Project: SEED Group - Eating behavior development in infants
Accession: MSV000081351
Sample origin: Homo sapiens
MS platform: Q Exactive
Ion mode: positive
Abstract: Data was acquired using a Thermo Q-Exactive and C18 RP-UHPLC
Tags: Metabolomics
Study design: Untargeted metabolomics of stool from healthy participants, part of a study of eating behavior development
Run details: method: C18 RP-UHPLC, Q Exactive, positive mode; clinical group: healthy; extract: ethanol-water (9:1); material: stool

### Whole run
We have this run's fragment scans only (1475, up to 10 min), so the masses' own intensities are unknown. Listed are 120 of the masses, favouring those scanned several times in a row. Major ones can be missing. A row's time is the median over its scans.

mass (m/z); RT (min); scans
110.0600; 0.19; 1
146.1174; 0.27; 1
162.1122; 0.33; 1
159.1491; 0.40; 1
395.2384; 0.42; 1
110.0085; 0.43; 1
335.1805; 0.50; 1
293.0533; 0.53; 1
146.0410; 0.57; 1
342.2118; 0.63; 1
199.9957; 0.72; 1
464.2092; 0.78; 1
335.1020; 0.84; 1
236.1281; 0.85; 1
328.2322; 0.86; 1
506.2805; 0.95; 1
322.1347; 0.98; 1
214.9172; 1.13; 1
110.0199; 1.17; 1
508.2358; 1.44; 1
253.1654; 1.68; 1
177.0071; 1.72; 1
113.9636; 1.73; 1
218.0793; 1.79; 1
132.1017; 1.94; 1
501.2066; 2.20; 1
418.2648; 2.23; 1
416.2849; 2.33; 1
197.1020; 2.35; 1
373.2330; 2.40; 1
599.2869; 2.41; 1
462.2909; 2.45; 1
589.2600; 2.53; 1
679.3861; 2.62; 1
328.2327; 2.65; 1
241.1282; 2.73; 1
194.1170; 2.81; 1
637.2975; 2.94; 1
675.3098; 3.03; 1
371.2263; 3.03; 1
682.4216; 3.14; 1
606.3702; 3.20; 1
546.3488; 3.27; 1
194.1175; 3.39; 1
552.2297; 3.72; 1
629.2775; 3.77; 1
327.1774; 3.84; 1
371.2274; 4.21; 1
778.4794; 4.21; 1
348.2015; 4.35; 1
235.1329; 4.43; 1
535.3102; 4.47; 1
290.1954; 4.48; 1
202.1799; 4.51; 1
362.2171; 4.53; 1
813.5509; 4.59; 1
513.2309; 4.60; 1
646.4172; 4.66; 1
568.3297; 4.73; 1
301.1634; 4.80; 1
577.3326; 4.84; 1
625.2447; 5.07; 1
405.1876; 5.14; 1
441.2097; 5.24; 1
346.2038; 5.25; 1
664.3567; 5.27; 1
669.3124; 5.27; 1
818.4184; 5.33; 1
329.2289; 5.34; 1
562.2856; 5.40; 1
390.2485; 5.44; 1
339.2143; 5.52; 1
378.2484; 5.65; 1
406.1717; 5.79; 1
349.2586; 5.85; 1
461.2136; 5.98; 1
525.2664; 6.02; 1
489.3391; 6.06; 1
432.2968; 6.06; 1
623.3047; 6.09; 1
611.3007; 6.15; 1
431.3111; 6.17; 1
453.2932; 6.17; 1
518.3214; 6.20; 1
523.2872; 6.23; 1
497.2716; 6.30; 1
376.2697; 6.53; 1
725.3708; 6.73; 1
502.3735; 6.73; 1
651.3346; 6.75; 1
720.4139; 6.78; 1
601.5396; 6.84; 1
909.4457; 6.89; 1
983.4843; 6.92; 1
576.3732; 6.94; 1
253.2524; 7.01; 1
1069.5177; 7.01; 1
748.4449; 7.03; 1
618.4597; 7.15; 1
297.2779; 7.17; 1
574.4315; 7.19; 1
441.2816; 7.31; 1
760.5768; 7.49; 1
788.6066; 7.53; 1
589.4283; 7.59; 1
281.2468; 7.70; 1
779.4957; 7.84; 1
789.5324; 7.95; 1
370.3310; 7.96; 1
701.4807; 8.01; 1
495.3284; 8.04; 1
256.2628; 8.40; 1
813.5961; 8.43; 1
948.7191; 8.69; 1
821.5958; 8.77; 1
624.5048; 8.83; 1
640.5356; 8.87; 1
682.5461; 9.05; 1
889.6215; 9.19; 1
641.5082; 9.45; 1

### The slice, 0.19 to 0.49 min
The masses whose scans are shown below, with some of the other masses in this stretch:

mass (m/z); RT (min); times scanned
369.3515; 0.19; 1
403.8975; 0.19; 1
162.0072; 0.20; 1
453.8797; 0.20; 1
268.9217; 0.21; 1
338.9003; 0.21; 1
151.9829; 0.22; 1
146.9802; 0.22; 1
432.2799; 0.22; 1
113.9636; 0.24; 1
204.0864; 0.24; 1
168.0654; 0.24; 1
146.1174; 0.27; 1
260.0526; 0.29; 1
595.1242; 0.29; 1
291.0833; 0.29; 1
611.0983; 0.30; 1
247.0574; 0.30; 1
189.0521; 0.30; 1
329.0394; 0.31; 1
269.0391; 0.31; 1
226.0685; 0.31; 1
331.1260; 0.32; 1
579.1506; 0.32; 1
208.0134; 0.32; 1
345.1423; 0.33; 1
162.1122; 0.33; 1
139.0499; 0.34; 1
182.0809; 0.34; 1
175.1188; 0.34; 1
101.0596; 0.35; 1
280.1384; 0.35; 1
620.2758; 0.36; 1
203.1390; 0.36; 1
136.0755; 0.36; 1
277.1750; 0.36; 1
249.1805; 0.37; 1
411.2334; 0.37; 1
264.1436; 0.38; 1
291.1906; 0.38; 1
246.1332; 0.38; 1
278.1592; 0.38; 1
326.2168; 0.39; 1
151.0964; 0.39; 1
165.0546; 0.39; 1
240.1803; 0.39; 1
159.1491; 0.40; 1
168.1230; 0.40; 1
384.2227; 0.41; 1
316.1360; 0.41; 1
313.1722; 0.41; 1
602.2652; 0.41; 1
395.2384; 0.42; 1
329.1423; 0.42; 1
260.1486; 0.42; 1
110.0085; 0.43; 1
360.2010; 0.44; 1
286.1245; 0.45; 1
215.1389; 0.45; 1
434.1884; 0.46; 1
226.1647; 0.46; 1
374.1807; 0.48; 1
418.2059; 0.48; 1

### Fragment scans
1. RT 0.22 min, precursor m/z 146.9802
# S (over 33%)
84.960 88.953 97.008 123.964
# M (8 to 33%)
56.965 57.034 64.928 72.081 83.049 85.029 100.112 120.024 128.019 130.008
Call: Likely inorganic or metal-containing ion. A better scan would help confirm this. (p = 0.78)

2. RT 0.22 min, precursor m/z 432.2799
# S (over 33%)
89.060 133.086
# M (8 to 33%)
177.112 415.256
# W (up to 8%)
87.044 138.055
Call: Likely Nonaethylene glycol, OCCOCCOCCOCCOCCOCCOCCOCCOCCO (C18H38O10, [M+NH4]+). (p = 0.87). Likely class: Organooxygen compounds.
Possible structures for C18H38O10 [M+NH4]+ (probability):
Nonaethylene glycol, OCCOCCOCCOCCOCCOCCOCCOCCOCCO: 0.87
not listed: 0.13
Peak assignments:
m/z 415.256 C18H39O10+ loss of NH3
m/z 177.112 C8H17O4+ (*CCOCCOCCOCCO)
m/z 89.060 C4H9O2+ (*CCOCCO)

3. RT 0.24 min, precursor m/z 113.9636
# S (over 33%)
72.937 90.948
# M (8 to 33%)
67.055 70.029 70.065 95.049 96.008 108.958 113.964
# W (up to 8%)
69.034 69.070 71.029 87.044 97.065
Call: Reads as iron adduct ion (FeC2H4NO+). (p = 0.97)

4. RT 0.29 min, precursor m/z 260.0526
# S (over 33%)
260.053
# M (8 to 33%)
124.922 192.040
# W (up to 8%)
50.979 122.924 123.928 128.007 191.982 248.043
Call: Likely inorganic or metal-containing ion. (p = 0.80)

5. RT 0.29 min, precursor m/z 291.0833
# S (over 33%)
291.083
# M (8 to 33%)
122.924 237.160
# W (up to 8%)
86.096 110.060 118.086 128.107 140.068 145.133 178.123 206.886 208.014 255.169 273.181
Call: Fragments with one fitting formula: 128.107 C7H14NO+, 118.086 C5H12NO2+, 86.096 C5H12N+.

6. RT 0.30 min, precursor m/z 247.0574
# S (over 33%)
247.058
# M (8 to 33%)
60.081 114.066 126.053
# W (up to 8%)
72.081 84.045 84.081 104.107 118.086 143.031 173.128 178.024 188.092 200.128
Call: Fragments with one fitting formula: 118.086 C5H12NO2+, 114.066 C4H8N3O+, 84.081 C5H10N+, 84.045 C4H6NO+, 72.081 C4H10N+. Commonly read as 84.081 (lysine or pipecolate immonium), 84.045 (glutamate or glutamine fragment), though other structures fit.

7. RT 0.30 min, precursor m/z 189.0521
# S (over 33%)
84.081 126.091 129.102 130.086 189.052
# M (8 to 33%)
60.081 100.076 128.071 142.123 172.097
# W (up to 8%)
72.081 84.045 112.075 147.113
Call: Fragments with one fitting formula: 100.076 C5H10NO+, 84.081 C5H10N+, 84.045 C4H6NO+, 72.081 C4H10N+, 60.081 C3H10N+. Commonly read as 84.081 (lysine or pipecolate immonium), though other structures fit.

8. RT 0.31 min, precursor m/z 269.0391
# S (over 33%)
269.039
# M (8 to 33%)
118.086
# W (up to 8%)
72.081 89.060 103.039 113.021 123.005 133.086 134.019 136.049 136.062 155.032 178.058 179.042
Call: Fragments with one fitting formula: 103.039 C4H7O3+, 89.060 C4H9O2+.

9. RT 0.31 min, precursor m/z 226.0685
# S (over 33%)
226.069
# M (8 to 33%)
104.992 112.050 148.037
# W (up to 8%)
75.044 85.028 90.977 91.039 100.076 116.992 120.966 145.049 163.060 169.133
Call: Tentative composition C8H13NNaO5+. (p = 0.59).
Peak assignments:
m/z 226.069 C8H13NNaO5+ precursor
m/z 163.060 C6H11O5+ loss of C2H2NNa
m/z 148.037 C6H7NNaO2+ loss of C2H6O3
m/z 145.049 C6H9O4+ loss of C2H4NNaO
m/z 100.076 C5H10NO+
m/z 91.039 C3H7O3+
m/z 85.028 C4H5O2+
m/z 75.044 C3H7O2+

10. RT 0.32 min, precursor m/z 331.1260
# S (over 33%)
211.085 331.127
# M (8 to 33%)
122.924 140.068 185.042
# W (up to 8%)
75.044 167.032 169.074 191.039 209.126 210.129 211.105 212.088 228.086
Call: Ion C15H20N2NaO5+, likely [M+Na]+ of C15H20N2O5; structure open. (p = 0.76).
Peak assignments:
m/z 331.127 C15H20N2NaO5+ precursor
m/z 211.105 C8H16N2NaO3+
m/z 211.085 C11H12N2NaO+
m/z 185.042 C6H10NaO5+
m/z 169.074 C9H10N2Na+
m/z 167.032 C6H8NaO4+
m/z 140.068 C5H11NNaO2+
m/z 75.044 C3H7O2+

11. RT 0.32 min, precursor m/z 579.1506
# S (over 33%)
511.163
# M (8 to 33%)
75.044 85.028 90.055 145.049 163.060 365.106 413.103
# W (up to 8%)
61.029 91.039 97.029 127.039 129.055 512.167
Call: Fragments with one fitting formula: 127.039 C6H7O3+, 97.029 C5H5O2+, 91.039 C3H7O3+, 90.055 C3H8NO2+, 85.028 C4H5O2+, 75.044 C3H7O2+.

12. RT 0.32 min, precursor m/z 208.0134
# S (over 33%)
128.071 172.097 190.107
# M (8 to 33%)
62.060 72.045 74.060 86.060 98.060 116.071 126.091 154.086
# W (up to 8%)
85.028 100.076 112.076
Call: Likely inorganic or metal-containing ion. A better scan would help confirm this. (p = 0.78)

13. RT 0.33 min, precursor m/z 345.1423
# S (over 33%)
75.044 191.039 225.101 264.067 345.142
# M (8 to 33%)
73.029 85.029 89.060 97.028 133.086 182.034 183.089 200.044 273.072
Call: Neutral losses: C6H10O5 to 183.089. Fragments with one fitting formula: 97.028 C5H5O2+, 89.060 C4H9O2+, 85.029 C4H5O2+, 75.044 C3H7O2+, 73.029 C3H5O2+. Commonly read as 89.060 (polyethylene glycol unit), though other structures fit.

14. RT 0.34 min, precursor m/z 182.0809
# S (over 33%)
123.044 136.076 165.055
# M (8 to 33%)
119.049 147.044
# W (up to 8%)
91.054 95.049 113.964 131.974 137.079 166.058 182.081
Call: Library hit: Tyrosine; C9H11NO3; [M+H]+; NC(Cc1ccc(O)cc1)C(=O)O.
Peak assignments:
m/z 182.081 C9H12NO3+ precursor
m/z 165.055 C9H9O3+ loss of NH3
m/z 147.044 C9H7O2+ loss of H2O + NH3
m/z 136.076 C8H10NO+ loss of CH2O2
m/z 123.044 C7H7O2+ loss of C2H5NO
m/z 119.049 C8H7O+ loss of CH5NO2
m/z 95.049 C6H7O+ loss of C3H5NO2
m/z 91.054 C7H7+ loss of C2H5NO3

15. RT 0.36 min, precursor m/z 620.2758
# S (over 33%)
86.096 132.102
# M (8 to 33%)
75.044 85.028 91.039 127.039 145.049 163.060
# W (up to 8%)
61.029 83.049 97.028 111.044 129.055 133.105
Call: Tentative composition C24H46NO17+. This ion alone may not settle the call. (p = 0.84).
Peak assignments:
m/z 163.060 C6H11O5+
m/z 145.049 C6H9O4+
m/z 132.102 C6H14NO2+
m/z 127.039 C6H7O3+
m/z 97.028 C5H5O2+
m/z 91.039 C3H7O3+
m/z 86.096 C5H12N+
m/z 85.028 C4H5O2+
m/z 75.044 C3H7O2+

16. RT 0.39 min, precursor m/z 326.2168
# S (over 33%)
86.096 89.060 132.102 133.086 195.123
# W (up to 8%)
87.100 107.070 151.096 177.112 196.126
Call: Tentative composition C14H32NO7+. This ion alone may not settle the call. (p = 0.72).
Peak assignments:
m/z 195.123 C8H19O5+
m/z 177.112 C8H17O4+
m/z 151.096 C6H15O4+
m/z 132.102 C6H14NO2+
m/z 107.070 C4H11O3+
m/z 89.060 C4H9O2+
m/z 86.096 C5H12N+

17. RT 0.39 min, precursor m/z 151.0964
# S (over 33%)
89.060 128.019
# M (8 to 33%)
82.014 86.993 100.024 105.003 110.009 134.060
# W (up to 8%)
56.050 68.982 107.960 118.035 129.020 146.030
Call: Likely Triethylene glycol, OCCOCCOCCO (C6H14O4, [M+H]+).

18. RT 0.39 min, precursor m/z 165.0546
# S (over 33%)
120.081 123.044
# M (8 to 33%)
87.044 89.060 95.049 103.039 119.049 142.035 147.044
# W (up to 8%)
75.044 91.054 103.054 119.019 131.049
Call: Appears at about the same time as scan 14, and the two masses fit one molecule, C9H11NO3, as [M+H]+ there and [M+H-NH3]+ here. From this scan alone: Neutral losses: H2O to 147.044, C2H2O to 123.044, CH2O2 to 119.049. Fragments with one fitting formula: 123.044 C7H7O2+, 95.049 C6H7O+, 89.060 C4H9O2+, 87.044 C4H7O2+.

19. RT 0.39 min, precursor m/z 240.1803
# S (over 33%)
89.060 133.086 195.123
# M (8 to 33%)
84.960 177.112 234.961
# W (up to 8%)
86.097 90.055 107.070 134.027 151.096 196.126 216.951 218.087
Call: Likely 3,6,9,12-Tetraoxatetradecan-1-ol, CCOCCOCCOCCOCCO (C10H22O5, [M+NH4]+). (p = 0.71). Likely class: Organooxygen compounds.
Possible structures for C10H22O5 [M+NH4]+ (probability):
3,6,9,12-Tetraoxatetradecan-1-ol, CCOCCOCCOCCOCCO: 0.71
not listed: 0.29
Peak assignments:
m/z 195.123 C8H19O5+ loss of C2H7N
m/z 177.112 C8H17O4+
m/z 151.096 C6H15O4+ (*OCCOCCOCCO)
m/z 107.070 C4H11O3+ (*OCCOCCO)
m/z 89.060 C4H9O2+

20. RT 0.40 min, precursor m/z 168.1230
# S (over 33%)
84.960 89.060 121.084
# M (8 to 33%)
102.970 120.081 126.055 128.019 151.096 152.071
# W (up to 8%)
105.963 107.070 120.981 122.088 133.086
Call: Elutes with scan 17, and together they fit one molecule, C6H14O4, as [M+H]+ there and [M+NH4]+ here. That would make the ion C6H18NO4+.

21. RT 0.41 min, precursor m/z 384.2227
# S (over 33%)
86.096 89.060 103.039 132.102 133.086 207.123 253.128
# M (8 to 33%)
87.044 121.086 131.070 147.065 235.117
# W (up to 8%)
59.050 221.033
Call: Formula candidates: C16H34NO9+ 0.73. Assuming C16H34NO9+: assigned ions: 253.128 C10H21O7+, 235.117 C10H19O6+, 207.123 C9H19O5+, 147.065 C6H11O4+, 131.070 C6H11O3+, 121.086 C5H13O3+, 103.039 C4H7O3+, 89.060 C4H9O2+, 87.044 C4H7O2+, 59.050 C3H7O+.

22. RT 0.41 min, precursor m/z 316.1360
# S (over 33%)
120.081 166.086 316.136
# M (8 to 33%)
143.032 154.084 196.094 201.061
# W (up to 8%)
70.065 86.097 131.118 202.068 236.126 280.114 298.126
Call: Ion C12H23NNaO7+, likely [M+Na]+ of C12H23NO7; structure open. A better scan would help confirm this. (p = 0.88).
Possible structures for C12H23NO7 [M+Na]+ (probability):
CC(C)CC(NC(C=O)C(O)C(O)C(O)CO)C(=O)O: 0.11
CCC(C)C(NC(C=O)C(O)C(O)C(O)CO)C(=O)O (in silico): 0.08
CC(C)CC(NC1OC(CO)C(O)C(O)C1O)C(=O)O: 0.03
not listed: 0.78
Peak assignments:
m/z 316.136 C12H23NNaO7+ precursor
m/z 298.126 C12H21NNaO6+ loss of H2O
m/z 236.126 C11H19NNaO3+ loss of CH4O4
m/z 202.068 C6H13NNaO5+
m/z 196.094 C8H15NNaO3+
m/z 166.086 C9H12NO2+
m/z 154.084 C6H13NNaO2+
m/z 143.032 C4H8NaO4+
m/z 120.081 C8H10N+
m/z 86.097 C5H12N+
m/z 70.065 C4H8N+

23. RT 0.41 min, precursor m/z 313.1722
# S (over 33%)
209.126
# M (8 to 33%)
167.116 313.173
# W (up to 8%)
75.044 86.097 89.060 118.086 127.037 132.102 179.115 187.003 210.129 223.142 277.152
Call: Neutral losses: C6H10O4 to 167.116. Fragments with one fitting formula: 118.086 C5H12NO2+.

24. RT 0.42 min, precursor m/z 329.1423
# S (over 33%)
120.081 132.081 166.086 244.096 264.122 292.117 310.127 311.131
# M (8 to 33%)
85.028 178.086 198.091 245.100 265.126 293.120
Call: Ion C15H22NO7+, likely [M+H]+ of C15H21NO7; structure open. What was isolated is the M+1 isotope of that ion. (p = 0.90)

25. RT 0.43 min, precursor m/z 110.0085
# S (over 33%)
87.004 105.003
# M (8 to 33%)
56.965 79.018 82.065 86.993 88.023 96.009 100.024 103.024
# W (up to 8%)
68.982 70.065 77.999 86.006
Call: Reads as magnesium adduct ion (MgC3H4NO2+). (p = 0.94)

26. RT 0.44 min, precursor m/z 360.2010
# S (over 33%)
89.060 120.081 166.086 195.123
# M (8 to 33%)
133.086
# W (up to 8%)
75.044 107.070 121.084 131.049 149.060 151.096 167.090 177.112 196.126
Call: Formula candidates: C17H30NO7+ 0.90. Assuming C17H30NO7+: assigned product ions: 195.123 C8H19O5+, 166.086 C9H12NO2+, 89.060 C4H9O2+.

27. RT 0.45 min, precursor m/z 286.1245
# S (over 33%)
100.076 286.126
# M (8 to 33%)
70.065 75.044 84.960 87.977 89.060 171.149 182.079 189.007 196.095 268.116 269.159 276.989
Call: Tentative composition C11H21NNaO6+. This ion alone may not settle the call. (p = 0.68).
Peak assignments:
m/z 286.126 C11H21NNaO6+ precursor
m/z 268.116 C11H19NNaO5+ loss of H2O
m/z 196.095 C8H15NNaO3+ loss of C3H6O3
m/z 182.079 C7H13NNaO3+
m/z 100.076 C5H10NO+
m/z 89.060 C4H9O2+
m/z 75.044 C3H7O2+
m/z 70.065 C4H8N+

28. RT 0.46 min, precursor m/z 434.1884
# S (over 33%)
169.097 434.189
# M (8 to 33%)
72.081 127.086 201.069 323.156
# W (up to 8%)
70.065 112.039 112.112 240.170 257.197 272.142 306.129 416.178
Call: Ion C17H32N5O4S2+, likely [M+H]+ of C17H31N5O4S2; structure open. (p = 0.87).
Peak assignments:
m/z 434.189 C17H32N5O4S2+ precursor
m/z 416.178 C17H30N5O3S2+ loss of H2O
m/z 323.156 C12H27N4O2S2+
m/z 306.129 C12H24N3O2S2+
m/z 272.142 C12H22N3O2S+
m/z 257.197 C12H25N4O2+
m/z 240.170 C12H22N3O2+
m/z 169.097 C8H13N2O2+
m/z 127.086 C6H11N2O+
m/z 112.112 C7H14N+
m/z 112.039 C5H6NO2+
m/z 72.081 C4H10N+
m/z 70.065 C4H8N+

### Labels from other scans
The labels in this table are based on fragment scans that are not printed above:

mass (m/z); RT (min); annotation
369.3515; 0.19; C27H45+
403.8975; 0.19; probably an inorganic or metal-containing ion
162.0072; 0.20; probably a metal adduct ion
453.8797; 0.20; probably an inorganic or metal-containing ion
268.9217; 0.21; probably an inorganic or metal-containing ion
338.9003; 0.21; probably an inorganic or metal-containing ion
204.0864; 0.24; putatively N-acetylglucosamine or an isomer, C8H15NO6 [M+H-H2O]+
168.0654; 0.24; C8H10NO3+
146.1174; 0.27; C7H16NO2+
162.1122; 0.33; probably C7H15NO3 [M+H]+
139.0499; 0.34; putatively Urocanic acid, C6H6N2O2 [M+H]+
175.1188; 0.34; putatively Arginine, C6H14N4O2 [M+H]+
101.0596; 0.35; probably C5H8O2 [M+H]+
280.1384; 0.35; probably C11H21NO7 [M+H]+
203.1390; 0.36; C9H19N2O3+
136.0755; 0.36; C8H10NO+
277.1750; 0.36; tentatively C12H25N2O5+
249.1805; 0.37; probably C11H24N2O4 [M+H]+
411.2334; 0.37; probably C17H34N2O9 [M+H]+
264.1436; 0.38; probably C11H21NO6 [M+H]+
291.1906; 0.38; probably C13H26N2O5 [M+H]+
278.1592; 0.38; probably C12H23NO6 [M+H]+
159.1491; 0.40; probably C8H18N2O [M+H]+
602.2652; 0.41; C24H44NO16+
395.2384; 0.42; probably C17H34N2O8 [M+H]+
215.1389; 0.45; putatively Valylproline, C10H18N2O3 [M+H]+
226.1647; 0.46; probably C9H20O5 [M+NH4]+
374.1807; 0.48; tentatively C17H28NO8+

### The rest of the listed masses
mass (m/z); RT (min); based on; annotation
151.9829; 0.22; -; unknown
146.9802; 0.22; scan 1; probably an inorganic or metal-containing ion
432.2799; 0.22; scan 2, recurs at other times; likely Nonaethylene glycol, C18H38O10 [M+NH4]+, usually a lab contaminant (perhaps background, or a peak's tail)
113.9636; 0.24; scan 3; probably an iron adduct ion
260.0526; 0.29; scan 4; probably an inorganic or metal-containing ion
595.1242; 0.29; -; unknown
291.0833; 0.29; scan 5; unknown
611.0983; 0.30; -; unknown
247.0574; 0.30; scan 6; unknown
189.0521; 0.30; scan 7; unknown
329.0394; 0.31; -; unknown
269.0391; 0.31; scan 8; unknown
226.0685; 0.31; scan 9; tentatively C8H13NNaO5+
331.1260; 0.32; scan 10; probably C15H20N2O5 [M+Na]+
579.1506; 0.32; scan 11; unknown
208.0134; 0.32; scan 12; probably an inorganic or metal-containing ion
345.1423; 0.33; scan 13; unknown
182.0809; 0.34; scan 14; putatively Tyrosine, C9H11NO3 [M+H]+
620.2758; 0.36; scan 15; tentatively C24H46NO17+
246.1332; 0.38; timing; probably [M+H-H2O]+ of the molecule that gives 264.1436 (C11H21NO6)
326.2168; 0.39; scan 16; tentatively C14H32NO7+
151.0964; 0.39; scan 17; likely Triethylene glycol, C6H14O4 [M+H]+, usually a lab contaminant
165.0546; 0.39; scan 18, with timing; probably [M+H-NH3]+ of the molecule that gives 182.0809 (putatively Tyrosine)
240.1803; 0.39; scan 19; likely 3,6,9,12-Tetraoxatetradecan-1-ol, C10H22O5 [M+NH4]+, usually a lab contaminant
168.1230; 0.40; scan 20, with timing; probably [M+NH4]+ of the molecule that gives 151.0964 (likely Triethylene glycol), usually a lab contaminant
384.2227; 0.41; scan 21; unknown
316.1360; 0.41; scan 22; probably C12H23NO7 [M+Na]+
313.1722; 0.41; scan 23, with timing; probably [M+Na]+ of the molecule that gives 291.1906 (C13H26N2O5)
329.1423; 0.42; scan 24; perhaps an isotope peak of C15H22NO7+
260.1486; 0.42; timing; probably [M+H-H2O]+ of the molecule that gives 278.1592 (C12H23NO6)
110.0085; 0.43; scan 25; probably a magnesium adduct ion
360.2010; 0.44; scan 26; unknown
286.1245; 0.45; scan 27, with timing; probably [M+Na]+ of the molecule that gives 264.1436 (C11H21NO6)
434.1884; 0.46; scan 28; probably C17H31N5O4S2 [M+H]+
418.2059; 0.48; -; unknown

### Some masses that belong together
- At 0.34 min, 2 masses probably come from one molecule, putatively Tyrosine (C9H11NO3): 182.0809 [M+H]+ and 165.0546 [M+H-NH3]+.
- At 0.38 min, 3 masses probably come from one molecule, C11H21NO6: 264.1436 [M+H]+, 286.1245 [M+Na]+ and 246.1332 [M+H-H2O]+.
- At 0.38 min, 2 masses probably come from one molecule, C13H26N2O5: 291.1906 [M+H]+ and 313.1722 [M+Na]+.
- At 0.38 min, 2 masses probably come from one molecule, C12H23NO6: 278.1592 [M+H]+ and 260.1486 [M+H-H2O]+.
- At 0.39 min, 2 masses probably come from one molecule, likely Triethylene glycol (C6H14O4), usually a lab contaminant: 151.0964 [M+H]+ and 168.1230 [M+NH4]+.